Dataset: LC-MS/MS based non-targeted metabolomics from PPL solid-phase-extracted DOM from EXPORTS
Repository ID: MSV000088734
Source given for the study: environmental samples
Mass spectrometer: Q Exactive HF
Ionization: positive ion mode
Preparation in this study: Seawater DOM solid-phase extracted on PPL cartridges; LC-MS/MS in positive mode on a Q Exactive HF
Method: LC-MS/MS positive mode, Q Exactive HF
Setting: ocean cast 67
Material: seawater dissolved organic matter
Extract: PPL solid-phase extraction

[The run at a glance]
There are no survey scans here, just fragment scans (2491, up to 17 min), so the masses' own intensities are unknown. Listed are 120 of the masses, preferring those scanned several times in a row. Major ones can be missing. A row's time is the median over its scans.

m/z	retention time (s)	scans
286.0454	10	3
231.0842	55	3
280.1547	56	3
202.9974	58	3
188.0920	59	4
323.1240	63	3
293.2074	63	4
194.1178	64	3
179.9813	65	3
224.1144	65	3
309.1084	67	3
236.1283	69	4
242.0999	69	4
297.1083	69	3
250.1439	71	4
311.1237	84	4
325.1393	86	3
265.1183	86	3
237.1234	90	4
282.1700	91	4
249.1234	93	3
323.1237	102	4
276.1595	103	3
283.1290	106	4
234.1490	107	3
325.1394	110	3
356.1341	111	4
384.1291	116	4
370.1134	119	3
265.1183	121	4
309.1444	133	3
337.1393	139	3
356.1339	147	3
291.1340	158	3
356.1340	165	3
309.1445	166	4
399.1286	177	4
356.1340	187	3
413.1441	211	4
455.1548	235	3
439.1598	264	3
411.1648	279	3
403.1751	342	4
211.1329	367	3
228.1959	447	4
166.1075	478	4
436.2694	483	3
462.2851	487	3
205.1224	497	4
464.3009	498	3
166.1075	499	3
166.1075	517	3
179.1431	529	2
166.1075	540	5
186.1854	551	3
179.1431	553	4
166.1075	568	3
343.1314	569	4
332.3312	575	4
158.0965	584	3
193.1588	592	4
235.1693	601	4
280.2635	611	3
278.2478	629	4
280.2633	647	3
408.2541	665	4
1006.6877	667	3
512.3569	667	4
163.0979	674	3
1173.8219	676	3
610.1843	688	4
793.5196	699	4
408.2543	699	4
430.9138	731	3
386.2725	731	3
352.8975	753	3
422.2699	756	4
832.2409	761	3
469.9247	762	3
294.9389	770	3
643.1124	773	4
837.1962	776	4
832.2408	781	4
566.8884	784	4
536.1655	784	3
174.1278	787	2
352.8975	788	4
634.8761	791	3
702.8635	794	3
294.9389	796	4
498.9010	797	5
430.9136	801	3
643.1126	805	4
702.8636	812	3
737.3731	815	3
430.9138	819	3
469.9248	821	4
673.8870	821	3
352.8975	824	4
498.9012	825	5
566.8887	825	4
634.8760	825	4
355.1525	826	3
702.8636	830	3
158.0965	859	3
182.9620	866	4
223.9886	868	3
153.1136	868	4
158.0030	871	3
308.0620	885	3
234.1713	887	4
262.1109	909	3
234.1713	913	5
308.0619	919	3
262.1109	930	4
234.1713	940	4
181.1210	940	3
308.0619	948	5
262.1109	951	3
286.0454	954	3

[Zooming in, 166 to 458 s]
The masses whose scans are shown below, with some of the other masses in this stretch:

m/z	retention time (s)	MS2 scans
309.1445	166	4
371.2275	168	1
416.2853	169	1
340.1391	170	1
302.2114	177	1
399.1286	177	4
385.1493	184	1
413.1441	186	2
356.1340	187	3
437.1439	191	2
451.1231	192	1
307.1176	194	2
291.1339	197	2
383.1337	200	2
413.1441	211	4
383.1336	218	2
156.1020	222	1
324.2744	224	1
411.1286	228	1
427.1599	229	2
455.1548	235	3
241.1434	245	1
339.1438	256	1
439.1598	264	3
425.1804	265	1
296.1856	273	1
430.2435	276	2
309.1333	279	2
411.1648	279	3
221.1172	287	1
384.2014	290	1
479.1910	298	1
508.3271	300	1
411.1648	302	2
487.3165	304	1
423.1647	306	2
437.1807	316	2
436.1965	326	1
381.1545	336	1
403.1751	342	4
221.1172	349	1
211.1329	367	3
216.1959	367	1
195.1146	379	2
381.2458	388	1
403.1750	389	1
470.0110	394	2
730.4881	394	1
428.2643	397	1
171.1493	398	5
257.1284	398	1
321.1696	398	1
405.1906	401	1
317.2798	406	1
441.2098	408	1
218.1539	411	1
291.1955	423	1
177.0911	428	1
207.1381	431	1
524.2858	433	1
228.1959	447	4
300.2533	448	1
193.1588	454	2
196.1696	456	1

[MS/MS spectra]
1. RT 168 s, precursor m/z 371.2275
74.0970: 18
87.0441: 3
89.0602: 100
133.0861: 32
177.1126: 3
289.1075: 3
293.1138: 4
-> Likely Octaethylene glycol, OCCOCCOCCOCCOCCOCCOCCOCCO (C16H34O9, [M+H]+). (p = 0.72).
Fragment ions:
m/z 133.0861 C6H13O3+ (*CCOCCOCCO)
m/z 89.0602 C4H9O2+ (*CCOCCO)
Ranked candidates for C16H34O9 [M+H]+:
Octaethylene glycol, OCCOCCOCCOCCOCCOCCOCCOCCO 0.72
other 0.28

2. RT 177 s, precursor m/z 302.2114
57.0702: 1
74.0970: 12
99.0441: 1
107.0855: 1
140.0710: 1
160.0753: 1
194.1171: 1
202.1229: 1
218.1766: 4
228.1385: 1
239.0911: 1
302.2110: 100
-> Ion formula probably C19H28NO2+. (p = 0.58).
Fragment ions:
m/z 302.2110 C19H28NO2+ precursor
m/z 228.1385 C15H18NO+ (C4H10O lost)
m/z 202.1229 C13H16NO+
m/z 160.0753 C10H10NO+
m/z 140.0710 C7H10NO2+
m/z 107.0855 C8H11+
m/z 99.0441 C5H7O2+
m/z 74.0970 C4H12N+
m/z 57.0702 C4H9+

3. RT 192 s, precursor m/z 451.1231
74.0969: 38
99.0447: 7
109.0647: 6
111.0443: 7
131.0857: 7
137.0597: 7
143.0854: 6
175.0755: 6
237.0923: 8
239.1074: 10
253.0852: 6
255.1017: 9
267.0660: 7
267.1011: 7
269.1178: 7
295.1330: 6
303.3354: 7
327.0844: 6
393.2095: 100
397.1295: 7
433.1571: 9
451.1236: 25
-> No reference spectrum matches. No formula scored well. Small ions: 131.0857 C10H11+, 111.0443 C6H7O2+, 109.0647 C7H9O+, 99.0447 C5H7O2+, 74.0969 C4H12N+.

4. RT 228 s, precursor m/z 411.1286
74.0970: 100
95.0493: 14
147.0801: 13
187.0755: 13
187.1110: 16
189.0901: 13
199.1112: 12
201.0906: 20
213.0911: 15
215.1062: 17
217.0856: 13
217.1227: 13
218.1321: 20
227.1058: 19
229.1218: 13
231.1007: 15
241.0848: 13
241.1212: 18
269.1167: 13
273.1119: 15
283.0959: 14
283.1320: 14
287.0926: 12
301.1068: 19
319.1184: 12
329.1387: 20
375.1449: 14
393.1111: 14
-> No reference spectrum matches. No formula scored well. Small ions: 95.0493 C6H7O+, 74.0970 C4H12N+.

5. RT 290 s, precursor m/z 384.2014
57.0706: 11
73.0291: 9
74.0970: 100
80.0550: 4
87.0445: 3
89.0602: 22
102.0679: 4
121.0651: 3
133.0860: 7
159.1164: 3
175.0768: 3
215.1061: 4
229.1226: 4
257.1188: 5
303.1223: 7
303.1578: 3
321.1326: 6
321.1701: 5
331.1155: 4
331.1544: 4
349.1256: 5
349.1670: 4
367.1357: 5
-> Ion formula probably C19H30NO7+. (p = 0.79).
Fragment ions:
m/z 321.1701 C18H25O5+ (CH5NO2 lost)
m/z 257.1188 C16H17O3+
m/z 133.0860 C6H13O3+
m/z 89.0602 C4H9O2+
m/z 73.0291 C3H5O2+
m/z 57.0706 C4H9+

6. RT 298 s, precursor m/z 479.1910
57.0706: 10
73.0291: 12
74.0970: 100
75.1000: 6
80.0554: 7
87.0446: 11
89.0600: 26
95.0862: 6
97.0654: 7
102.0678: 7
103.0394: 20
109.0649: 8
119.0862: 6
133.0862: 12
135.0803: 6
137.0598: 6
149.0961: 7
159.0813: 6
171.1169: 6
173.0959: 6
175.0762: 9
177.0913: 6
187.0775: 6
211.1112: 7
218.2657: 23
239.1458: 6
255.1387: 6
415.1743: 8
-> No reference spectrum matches. No formula scored well. Small ions: 171.1169 C13H15+, 133.0862 C6H13O3+, 119.0862 C9H11+, 109.0649 C7H9O+, 103.0394 C4H7O3+, 97.0654 C6H9O+, 95.0862 C7H11+, 89.0600 C4H9O2+, 87.0446 C4H7O2+, 74.0970 C4H12N+, 73.0291 C3H5O2+. Commonly read as 89.0600 (polyethylene glycol unit), though other structures fit.

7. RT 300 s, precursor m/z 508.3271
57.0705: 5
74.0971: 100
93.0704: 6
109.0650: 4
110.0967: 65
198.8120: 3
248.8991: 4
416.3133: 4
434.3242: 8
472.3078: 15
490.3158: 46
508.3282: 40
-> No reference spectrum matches. No formula scored well. Neutral losses: 2 H2O to 472.3078. Small ions: 110.0967 C7H12N+, 93.0704 C7H9+, 74.0971 C4H12N+, 57.0705 C4H9+.

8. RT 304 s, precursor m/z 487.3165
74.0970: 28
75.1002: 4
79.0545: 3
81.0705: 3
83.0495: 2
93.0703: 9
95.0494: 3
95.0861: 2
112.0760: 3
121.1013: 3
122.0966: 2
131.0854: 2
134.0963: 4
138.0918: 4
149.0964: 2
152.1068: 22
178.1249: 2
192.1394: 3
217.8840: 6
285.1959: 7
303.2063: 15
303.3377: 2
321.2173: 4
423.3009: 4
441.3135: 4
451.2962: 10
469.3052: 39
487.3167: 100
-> Ion formula C28H43N2O5+; adduct and structure open. (p = 0.98).
Fragment ions:
m/z 487.3167 C28H43N2O5+ precursor
m/z 451.2962 C28H39N2O3+ (2 H2O lost)
m/z 441.3135 C27H41N2O3+ (CH2O2 lost)
m/z 423.3009 C27H39N2O2+ (CH2O2 + H2O lost)
m/z 321.2173 C18H29N2O3+
m/z 192.1394 C12H18NO+
m/z 152.1068 C9H14NO+
m/z 149.0964 C10H13O+
m/z 138.0918 C8H12NO+
m/z 134.0963 C9H12N+
m/z 131.0854 C10H11+
m/z 122.0966 C8H12N+
m/z 121.1013 C9H13+
m/z 112.0760 C6H10NO+
m/z 95.0861 C7H11+
m/z 95.0494 C6H7O+
m/z 93.0703 C7H9+
m/z 83.0495 C5H7O+
m/z 81.0705 C6H9+
m/z 79.0545 C6H7+
m/z 74.0970 C4H12N+

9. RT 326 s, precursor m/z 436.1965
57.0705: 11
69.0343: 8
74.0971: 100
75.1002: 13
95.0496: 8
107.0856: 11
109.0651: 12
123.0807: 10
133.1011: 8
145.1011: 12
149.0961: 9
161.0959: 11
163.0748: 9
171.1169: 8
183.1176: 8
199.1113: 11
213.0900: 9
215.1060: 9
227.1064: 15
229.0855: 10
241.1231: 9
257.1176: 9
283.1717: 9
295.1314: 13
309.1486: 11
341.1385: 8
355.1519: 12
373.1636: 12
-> Ion formula probably C22H30NO8+. (p = 0.83).
Fragment ions:
m/z 341.1385 C20H21O5+
m/z 309.1486 C20H21O3+
m/z 257.1176 C16H17O3+
m/z 241.1231 C16H17O2+
m/z 227.1064 C15H15O2+
m/z 183.1176 C14H15+
m/z 171.1169 C13H15+
m/z 161.0959 C11H13O+
m/z 149.0961 C10H13O+
m/z 145.1011 C11H13+
m/z 133.1011 C10H13+
m/z 123.0807 C8H11O+
m/z 109.0651 C7H9O+
m/z 107.0856 C8H11+
m/z 95.0496 C6H7O+
m/z 69.0343 C4H5O+
m/z 57.0705 C4H9+

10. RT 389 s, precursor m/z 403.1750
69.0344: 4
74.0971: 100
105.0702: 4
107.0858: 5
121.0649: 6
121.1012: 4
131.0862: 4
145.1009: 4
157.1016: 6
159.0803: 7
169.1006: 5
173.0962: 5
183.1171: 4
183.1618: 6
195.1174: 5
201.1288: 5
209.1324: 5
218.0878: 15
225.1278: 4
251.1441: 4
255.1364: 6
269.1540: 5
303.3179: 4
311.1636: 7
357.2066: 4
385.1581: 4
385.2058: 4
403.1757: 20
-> Ion formula C22H27O7+; adduct and structure open. A better scan would help confirm this. Much of the strong signal is not assigned to this ion.

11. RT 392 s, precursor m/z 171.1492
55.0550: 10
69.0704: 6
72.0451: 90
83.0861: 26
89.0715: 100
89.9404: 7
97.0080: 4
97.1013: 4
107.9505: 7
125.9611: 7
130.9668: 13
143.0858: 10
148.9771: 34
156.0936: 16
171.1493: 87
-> Tentatively 3-Cyclohexyl-1,1-dimethylurea, CN(C)C(=O)NC1CCCCC1 (C9H18N2O, [M+H]+). (p = 0.55).
Fragment ions:
m/z 171.1493 C9H19N2O+ precursor
m/z 89.0715 C3H9N2O+ (C6H10 lost)
m/z 83.0861 C6H11+ (C3H8N2O lost)
m/z 72.0451 C3H6NO+ (C6H13N lost)
m/z 69.0704 C5H9+
m/z 55.0550 C4H7+
Ranked candidates for C9H18N2O [M+H]+:
3-Cyclohexyl-1,1-dimethylurea, CN(C)C(=O)NC1CCCCC1 0.55
other 0.45

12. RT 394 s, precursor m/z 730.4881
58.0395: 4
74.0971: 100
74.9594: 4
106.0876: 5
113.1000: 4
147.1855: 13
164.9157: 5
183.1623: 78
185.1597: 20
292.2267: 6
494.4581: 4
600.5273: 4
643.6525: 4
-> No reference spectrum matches. Ranked ion formulas (unconfirmed): C42H68NO9+, score 0.27. Small ions: 74.0971 C4H12N+.

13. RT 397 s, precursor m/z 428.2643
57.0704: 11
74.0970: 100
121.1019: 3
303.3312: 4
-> Ion formula probably C22H38NO7+. (p = 0.89).
Fragment ions:
m/z 74.0970 C4H12N+
m/z 57.0704 C4H9+

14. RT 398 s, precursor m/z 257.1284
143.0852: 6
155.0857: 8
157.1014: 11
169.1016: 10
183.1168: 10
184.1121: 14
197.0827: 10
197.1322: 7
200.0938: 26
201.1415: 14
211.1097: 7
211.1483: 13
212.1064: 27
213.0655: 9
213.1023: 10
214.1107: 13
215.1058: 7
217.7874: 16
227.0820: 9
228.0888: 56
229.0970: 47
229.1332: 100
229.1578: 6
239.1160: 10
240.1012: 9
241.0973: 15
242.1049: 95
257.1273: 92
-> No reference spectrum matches. No formula scored well. Neutral losses: CO to 229.1332, C2H4 to 229.0970, CH3NO to 212.1064. Small ions: 169.1016 C13H13+, 157.1014 C12H13+, 155.0857 C12H11+.

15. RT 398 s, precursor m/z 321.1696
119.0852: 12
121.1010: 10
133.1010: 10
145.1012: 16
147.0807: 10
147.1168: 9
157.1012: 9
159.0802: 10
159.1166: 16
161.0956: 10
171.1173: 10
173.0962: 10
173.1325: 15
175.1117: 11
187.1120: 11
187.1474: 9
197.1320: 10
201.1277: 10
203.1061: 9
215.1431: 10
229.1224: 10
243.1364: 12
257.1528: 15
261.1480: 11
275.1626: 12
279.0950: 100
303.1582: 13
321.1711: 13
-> C18H25O5+; most likely C18H24O5 as [M+H]+. No structure assigned.

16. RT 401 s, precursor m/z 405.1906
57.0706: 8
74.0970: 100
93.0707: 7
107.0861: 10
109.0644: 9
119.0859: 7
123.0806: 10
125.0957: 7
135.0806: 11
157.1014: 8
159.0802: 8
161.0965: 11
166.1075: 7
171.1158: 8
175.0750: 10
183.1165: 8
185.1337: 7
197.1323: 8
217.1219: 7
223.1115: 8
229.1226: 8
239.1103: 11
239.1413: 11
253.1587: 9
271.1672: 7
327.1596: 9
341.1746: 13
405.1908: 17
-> Ion formula probably C22H29O7+.

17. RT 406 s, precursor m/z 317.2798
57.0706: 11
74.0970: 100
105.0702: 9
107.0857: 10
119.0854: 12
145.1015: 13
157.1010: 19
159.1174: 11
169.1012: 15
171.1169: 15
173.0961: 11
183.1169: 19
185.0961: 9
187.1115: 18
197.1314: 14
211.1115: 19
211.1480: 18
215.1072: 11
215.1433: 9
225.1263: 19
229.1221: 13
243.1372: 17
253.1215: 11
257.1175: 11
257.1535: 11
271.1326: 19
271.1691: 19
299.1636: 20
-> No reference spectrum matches. No formula scored well. Small ions: 107.0857 C8H11+, 105.0702 C8H9+, 74.0970 C4H12N+.

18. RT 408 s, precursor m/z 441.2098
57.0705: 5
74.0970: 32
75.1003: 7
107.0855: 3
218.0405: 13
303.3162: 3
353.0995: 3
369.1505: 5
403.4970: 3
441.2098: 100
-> Ion formula C20H34NaO9+; adduct and structure open. This ion alone may not settle the call.

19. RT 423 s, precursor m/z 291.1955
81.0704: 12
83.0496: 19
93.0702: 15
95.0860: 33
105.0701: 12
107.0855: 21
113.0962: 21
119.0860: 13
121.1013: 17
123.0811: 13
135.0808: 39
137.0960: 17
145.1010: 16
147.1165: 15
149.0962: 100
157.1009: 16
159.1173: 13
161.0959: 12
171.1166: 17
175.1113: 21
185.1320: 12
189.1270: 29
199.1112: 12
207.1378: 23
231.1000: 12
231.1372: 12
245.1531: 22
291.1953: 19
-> Ion formula C18H27O3+; adduct and structure open. (p = 1.00).
Fragment ions:
m/z 291.1953 C18H27O3+ precursor
m/z 207.1378 C13H19O2+ (C5H8O lost)
m/z 175.1113 C12H15O+
m/z 171.1166 C13H15+
m/z 161.0959 C11H13O+
m/z 159.1173 C12H15+
m/z 157.1009 C12H13+
m/z 149.0962 C10H13O+
m/z 147.1165 C11H15+
m/z 145.1010 C11H13+
m/z 137.0960 C9H13O+
m/z 135.0808 C9H11O+
m/z 123.0811 C8H11O+
m/z 121.1013 C9H13+
m/z 119.0860 C9H11+
m/z 113.0962 C7H13O+
m/z 107.0855 C8H11+
m/z 105.0701 C8H9+
m/z 95.0860 C7H11+
m/z 93.0702 C7H9+
m/z 83.0496 C5H7O+
m/z 81.0704 C6H9+

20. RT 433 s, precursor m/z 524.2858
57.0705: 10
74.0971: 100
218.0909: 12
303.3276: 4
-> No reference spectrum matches. No formula scored well. Small ions: 74.0971 C4H12N+, 57.0705 C4H9+.

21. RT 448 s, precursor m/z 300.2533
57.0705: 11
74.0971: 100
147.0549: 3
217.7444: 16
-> C17H34NO3+; most likely C17H33NO3 as [M+H]+. No structure assigned. (p = 0.83).
Fragment ions:
m/z 74.0971 C4H12N+
m/z 57.0705 C4H9+

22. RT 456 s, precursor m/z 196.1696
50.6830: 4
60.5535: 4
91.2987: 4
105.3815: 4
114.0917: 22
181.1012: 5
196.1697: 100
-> C12H22NO+; most likely C12H21NO as [M+H]+. No structure assigned. A better scan would help confirm this. (p = 0.85).
Fragment ions:
m/z 196.1697 C12H22NO+ precursor
m/z 114.0917 C6H12NO+ (C6H10 lost)

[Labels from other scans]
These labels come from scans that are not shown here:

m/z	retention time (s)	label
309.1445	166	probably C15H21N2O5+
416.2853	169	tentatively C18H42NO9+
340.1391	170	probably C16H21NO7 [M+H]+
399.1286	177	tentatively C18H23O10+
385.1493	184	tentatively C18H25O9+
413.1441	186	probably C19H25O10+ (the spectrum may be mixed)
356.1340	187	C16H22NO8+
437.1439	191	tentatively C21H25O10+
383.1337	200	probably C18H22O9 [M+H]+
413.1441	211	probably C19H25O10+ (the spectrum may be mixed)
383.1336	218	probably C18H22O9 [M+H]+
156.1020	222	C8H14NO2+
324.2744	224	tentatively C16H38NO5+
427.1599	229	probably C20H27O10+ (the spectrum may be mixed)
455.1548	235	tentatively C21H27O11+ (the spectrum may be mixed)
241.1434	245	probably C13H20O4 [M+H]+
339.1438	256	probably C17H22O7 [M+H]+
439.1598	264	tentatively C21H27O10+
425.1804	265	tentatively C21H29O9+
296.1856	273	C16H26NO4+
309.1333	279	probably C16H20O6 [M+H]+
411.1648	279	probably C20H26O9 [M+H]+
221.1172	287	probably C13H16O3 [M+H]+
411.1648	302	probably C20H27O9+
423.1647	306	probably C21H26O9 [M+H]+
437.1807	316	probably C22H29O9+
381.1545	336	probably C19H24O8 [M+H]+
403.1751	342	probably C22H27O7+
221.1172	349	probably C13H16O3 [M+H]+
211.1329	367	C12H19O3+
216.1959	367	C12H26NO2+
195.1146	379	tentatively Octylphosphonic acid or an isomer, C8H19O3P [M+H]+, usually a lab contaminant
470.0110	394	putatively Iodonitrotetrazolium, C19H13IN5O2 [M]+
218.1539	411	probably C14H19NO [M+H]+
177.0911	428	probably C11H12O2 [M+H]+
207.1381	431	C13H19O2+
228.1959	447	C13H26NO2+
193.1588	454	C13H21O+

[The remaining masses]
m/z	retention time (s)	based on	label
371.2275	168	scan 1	likely Octaethylene glycol, C16H34O9 [M+H]+, usually a lab contaminant
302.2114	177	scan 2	tentatively C19H28NO2+
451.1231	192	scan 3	unknown
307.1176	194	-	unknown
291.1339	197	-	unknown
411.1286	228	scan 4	unknown
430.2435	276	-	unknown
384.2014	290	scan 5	tentatively C19H30NO7+
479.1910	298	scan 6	unknown
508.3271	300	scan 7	unknown
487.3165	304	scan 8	C28H43N2O5+
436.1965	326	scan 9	tentatively C22H30NO8+
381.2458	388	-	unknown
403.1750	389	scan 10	probably C22H27O7+ (the spectrum may be mixed)
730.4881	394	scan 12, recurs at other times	unknown (perhaps background, or a peak's tail)
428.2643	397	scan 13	tentatively C22H38NO7+
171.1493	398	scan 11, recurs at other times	tentatively 3-Cyclohexyl-1,1-dimethylurea, C9H18N2O [M+H]+ (perhaps background, or a peak's tail)
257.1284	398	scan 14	unknown
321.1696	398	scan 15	probably C18H24O5 [M+H]+
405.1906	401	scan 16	tentatively C22H29O7+
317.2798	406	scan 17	unknown
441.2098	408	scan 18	probably C20H34NaO9+
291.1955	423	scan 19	C18H27O3+
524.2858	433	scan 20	unknown
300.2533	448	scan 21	probably C17H33NO3 [M+H]+
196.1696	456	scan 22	probably C12H21NO [M+H]+